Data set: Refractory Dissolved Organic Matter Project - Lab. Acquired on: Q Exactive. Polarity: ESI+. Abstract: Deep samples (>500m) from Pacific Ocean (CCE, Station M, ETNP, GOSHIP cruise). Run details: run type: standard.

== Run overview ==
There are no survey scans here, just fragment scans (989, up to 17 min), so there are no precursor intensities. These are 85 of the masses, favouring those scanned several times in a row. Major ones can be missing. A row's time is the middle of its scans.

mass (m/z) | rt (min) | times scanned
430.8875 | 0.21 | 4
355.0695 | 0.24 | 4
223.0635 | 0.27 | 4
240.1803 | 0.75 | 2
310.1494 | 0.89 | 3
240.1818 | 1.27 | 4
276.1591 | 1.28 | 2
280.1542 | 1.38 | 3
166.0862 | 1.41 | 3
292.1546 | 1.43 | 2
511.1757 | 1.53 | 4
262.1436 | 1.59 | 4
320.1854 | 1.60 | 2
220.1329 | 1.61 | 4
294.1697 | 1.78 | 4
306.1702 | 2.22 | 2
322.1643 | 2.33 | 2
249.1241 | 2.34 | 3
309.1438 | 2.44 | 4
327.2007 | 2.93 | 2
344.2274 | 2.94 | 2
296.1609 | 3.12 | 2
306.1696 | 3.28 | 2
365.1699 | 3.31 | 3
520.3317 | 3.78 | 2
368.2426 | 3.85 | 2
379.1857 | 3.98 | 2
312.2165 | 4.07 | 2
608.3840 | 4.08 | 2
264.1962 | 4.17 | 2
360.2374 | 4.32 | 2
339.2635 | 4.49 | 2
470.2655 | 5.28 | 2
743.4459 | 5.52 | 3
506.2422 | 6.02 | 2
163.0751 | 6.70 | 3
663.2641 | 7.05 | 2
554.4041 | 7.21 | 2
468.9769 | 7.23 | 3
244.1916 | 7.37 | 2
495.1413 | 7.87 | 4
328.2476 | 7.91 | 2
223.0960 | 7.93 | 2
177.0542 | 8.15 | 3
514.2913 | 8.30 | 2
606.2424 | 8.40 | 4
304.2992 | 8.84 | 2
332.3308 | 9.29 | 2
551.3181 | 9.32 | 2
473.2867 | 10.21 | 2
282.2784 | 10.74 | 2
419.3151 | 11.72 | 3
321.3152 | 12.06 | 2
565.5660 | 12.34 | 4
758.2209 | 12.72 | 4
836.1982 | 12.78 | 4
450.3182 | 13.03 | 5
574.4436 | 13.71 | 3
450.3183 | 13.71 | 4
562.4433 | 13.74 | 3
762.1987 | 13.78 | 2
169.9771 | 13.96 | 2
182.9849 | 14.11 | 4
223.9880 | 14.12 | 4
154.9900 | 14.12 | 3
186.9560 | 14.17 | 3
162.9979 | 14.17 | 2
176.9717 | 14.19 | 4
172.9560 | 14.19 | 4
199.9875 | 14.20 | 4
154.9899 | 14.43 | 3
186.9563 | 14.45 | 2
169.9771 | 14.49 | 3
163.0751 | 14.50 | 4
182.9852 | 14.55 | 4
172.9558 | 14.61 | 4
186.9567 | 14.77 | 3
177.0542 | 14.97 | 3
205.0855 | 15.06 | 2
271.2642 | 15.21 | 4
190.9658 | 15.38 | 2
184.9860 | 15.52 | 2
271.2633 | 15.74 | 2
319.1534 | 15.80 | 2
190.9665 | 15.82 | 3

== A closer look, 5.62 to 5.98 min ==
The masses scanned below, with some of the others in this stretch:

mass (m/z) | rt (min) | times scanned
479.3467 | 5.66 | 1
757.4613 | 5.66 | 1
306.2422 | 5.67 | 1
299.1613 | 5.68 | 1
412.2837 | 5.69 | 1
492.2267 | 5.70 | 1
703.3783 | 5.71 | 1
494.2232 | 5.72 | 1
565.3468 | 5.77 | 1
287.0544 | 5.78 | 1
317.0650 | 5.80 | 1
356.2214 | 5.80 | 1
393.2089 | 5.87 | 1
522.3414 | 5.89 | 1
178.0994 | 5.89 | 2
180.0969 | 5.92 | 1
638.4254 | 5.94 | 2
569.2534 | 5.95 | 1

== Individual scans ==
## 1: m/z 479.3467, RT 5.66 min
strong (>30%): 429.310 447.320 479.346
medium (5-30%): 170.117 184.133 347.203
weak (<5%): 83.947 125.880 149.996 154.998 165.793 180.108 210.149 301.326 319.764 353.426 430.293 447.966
C27H47N2O5+; most likely C27H46N2O5 as [M+H]+. No structure assigned.
Peak assignments: 479.346 = C27H47N2O5+ precursor; 447.320 = C26H43N2O4+ loss of CH4O; 429.310 = C26H41N2O3+; 210.149 = C12H20NO2+; 184.133 = C10H18NO2+; 170.117 = C9H16NO2+

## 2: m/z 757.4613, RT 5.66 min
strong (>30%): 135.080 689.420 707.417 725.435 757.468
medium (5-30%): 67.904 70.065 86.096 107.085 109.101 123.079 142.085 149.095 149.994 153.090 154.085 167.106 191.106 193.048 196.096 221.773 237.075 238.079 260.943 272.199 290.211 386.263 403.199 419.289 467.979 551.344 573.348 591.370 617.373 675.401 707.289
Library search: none. No confident formula. Neutral losses: CH4O to 725.435. Low-mass fragments fit 167.106 C10H15O2+, 135.080 C9H11O+, 109.101 C8H13+, 107.085 C8H11+, 86.096 C5H12N+, 70.065 C4H8N+.

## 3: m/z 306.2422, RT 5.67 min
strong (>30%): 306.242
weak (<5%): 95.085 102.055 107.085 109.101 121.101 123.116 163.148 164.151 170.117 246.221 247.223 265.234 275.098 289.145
Composition C19H32NO2+; not identified further.
Peak assignments: 306.242 = C19H32NO2+ precursor; 246.221 = C17H28N+ loss of C2H4O2; 170.117 = C9H16NO2+ loss of C10H16; 163.148 = C12H19+ loss of C7H13NO2; 123.116 = C9H15+ loss of C10H17NO2; 121.101 = C9H13+ loss of C10H19NO2; 109.101 = C8H13+ loss of C11H19NO2; 107.085 = C8H11+ loss of C11H21NO2; 102.055 = C4H8NO2+; 95.085 = C7H11+

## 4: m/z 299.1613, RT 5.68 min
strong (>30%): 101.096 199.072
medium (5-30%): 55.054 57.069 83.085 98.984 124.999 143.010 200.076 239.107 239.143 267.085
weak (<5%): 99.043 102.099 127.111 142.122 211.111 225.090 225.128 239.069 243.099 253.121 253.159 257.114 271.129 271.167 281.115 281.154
Tentative: Bis(2-butoxyethyl) hydrogen phosphate (C12H27O6P, [M+H]+), CCCCOCCOP(=O)(O)OCCOCCCC, or a close isomer.
Peak assignments: 243.099 = C8H20O6P+ loss of C4H8; 199.072 = C6H16O5P+ loss of C6H12O; 143.010 = C2H8O5P+ loss of C10H20O; 101.096 = C6H13O+ loss of C6H15O5P; 98.984 = H4O4P+; 83.085 = C6H11+; 57.069 = C4H9+; 55.054 = C4H7+

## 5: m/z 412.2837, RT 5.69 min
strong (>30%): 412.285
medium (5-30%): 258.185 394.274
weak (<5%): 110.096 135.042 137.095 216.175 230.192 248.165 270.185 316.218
Composition C26H38NO3+; not identified further.
Peak assignments: 412.285 = C26H38NO3+ precursor; 270.185 = C18H24NO+ loss of C8H14O2; 258.185 = C17H24NO+ loss of C9H14O2; 216.175 = C15H22N+ loss of C11H16O3; 137.095 = C9H13O+

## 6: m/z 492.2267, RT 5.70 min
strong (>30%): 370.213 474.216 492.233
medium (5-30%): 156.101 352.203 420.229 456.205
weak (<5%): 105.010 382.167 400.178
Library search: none. Ranked ion formulas (unconfirmed): C24H40Cl2NO5+, score 0.13; C28H36ClNNaO3+, score 0.10. Neutral losses: H2O to 474.216, 2 H2O to 456.205. Low-mass fragments fit 156.101 C8H14NO2+.

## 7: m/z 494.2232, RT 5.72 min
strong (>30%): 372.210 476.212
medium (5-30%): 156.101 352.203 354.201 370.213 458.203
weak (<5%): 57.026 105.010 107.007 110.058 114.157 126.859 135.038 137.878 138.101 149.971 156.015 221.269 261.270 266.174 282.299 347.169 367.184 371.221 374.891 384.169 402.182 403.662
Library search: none. No confident formula. Neutral losses: H2O to 476.212. Low-mass fragments fit 156.101 C8H14NO2+.

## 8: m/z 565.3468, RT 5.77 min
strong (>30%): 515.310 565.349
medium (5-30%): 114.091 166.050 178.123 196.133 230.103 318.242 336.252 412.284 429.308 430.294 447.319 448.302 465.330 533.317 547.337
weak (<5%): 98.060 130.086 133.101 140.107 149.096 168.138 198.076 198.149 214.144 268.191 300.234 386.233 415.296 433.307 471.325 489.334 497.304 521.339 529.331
Composition C30H49N2O8+; not identified further.
Peak assignments: 565.349 = C30H49N2O8+ precursor; 547.337 = C30H47N2O7+ loss of H2O; 515.310 = C29H43N2O6+; 465.330 = C26H45N2O5+ loss of C4H4O3; 447.319 = C26H43N2O4+ loss of C4H6O4; 430.294 = C26H40NO4+ loss of C4H9NO4; 429.308 = C26H41N2O3+ loss of C4H8O5; 412.284 = C26H38NO3+ loss of C4H11NO5; 336.252 = C20H34NO3+; 318.242 = C20H32NO2+; 198.149 = C11H20NO2+; 198.076 = C9H12NO4+; 196.133 = C11H18NO2+; 178.123 = C11H16NO+; 168.138 = C10H18NO+; 166.050 = C8H8NO3+; 149.096 = C10H13O+; 140.107 = C8H14NO+; 133.101 = C10H13+; 130.086 = C6H12NO2+; 114.091 = C6H12NO+; 98.060 = C5H8NO+

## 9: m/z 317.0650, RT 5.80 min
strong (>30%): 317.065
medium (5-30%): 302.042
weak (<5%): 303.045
Composition C16H13O7+; not identified further. Likely class: Flavonoids.
Peak assignments: 317.065 = C16H13O7+ precursor; 302.042 = C15H10O7+•

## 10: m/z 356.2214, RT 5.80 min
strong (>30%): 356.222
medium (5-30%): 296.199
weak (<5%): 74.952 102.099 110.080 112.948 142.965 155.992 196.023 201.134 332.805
Ion formula probably C22H30NO3+.

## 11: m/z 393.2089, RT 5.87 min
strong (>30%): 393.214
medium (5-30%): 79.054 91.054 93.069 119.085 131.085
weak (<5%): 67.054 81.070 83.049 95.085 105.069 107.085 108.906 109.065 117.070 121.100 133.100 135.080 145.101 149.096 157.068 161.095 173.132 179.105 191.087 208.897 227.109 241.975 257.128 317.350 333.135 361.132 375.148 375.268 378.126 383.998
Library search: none. Ranked ion formulas (unconfirmed): C22H33O4S+, score 0.41. Low-mass fragments fit 173.132 C13H17+, 149.096 C10H13O+, 145.101 C11H13+, 135.080 C9H11O+, 133.100 C10H13+, 131.085 C10H11+, 121.100 C9H13+, 119.085 C9H11+, 117.070 C9H9+, 109.065 C7H9O+, 107.085 C8H11+, 105.069 C8H9+, 95.085 C7H11+, 93.069 C7H9+, 91.054 C7H7+, 83.049 C5H7O+, 81.070 C6H9+, 79.054 C6H7+, 67.054 C5H7+. Commonly read as 91.054 (benzyl or tropylium), though other structures fit.

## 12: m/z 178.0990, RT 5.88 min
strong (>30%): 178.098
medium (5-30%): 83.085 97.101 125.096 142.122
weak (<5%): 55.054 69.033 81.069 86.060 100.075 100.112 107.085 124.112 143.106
Tentatively 8-chlorooctanamide, NC(=O)CCCCCCCCl (C8H16ClNO, [M+H]+).
Peak assignments: 178.098 = C8H17ClNO+ precursor; 142.122 = C8H16NO+ loss of HCl; 100.112 = C6H14N+ loss of C2H3ClO; 100.075 = C5H10NO+ loss of C3H7Cl; 97.101 = C7H13+ loss of CH4ClNO; 86.060 = C4H8NO+ loss of C4H9Cl; 83.085 = C6H11+ loss of C2H6ClNO; 81.069 = C6H9+; 69.033 = C4H5O+; 55.054 = C4H7+ loss of C4H10ClNO
Chance of each structure for C8H16ClNO [M+H]+: 8-chlorooctanamide, NC(=O)CCCCCCCCl: 0.64; not listed: 0.36

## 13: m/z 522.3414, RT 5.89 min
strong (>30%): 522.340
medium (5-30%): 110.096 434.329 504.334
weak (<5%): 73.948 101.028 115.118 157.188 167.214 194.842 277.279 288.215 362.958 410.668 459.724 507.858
Ion formula probably C29H48NO7+. The call may need more than this one scan.

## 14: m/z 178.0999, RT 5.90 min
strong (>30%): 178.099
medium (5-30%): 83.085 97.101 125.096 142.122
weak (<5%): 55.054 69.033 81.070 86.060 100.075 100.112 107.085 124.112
Tentatively 8-chlorooctanamide, NC(=O)CCCCCCCCl (C8H16ClNO, [M+H]+).
Peak assignments: 178.099 = C8H17ClNO+ precursor; 142.122 = C8H16NO+ loss of HCl; 100.112 = C6H14N+ loss of C2H3ClO; 100.075 = C5H10NO+ loss of C3H7Cl; 97.101 = C7H13+ loss of CH4ClNO; 86.060 = C4H8NO+ loss of C4H9Cl; 83.085 = C6H11+ loss of C2H6ClNO; 81.070 = C6H9+; 69.033 = C4H5O+; 55.054 = C4H7+ loss of C4H10ClNO
Chance of each structure for C8H16ClNO [M+H]+: 8-chlorooctanamide, NC(=O)CCCCCCCCl: 0.64; not listed: 0.36

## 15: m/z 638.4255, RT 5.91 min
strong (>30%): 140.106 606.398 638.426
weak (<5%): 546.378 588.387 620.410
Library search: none. Ranked ion formulas (unconfirmed): C35H60NO9+, score 0.78. Neutral losses: CH4O to 606.398. Low-mass fragments fit 140.106 C8H14NO+.

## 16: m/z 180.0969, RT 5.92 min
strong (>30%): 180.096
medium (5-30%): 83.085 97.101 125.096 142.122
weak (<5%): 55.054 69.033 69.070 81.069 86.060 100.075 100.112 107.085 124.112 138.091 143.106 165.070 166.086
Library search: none. No confident formula. Low-mass fragments fit 107.085 C8H11+.

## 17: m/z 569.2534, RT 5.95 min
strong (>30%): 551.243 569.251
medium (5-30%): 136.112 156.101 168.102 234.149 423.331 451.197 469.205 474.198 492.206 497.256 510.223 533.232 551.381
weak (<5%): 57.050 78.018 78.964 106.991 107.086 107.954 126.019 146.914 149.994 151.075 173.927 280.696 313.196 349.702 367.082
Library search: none. No confident formula. Neutral losses: H2O to 551.243, 2 H2O to 533.232. Low-mass fragments fit 156.101 C8H14NO2+, 136.112 C9H14N+.

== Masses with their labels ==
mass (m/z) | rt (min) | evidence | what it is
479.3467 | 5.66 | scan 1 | probably C27H46N2O5 [M+H]+
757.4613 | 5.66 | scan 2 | unknown
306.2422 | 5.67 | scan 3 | C19H32NO2+
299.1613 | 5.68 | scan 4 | tentatively Bis(2-butoxyethyl) hydrogen phosphate or an isomer, C12H27O6P [M+H]+, usually a lab contaminant
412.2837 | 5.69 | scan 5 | C26H38NO3+
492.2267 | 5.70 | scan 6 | unknown
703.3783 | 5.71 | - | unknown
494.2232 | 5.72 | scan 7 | unknown
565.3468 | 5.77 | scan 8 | C30H49N2O8+
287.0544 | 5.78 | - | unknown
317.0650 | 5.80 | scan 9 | C16H13O7+
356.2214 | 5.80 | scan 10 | tentatively C22H30NO3+
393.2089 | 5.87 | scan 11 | unknown
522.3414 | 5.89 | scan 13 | tentatively C29H48NO7+
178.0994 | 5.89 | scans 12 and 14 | tentatively 8-chlorooctanamide, C8H16ClNO [M+H]+
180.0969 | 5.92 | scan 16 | unknown
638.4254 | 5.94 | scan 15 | unknown
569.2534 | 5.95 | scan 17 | unknown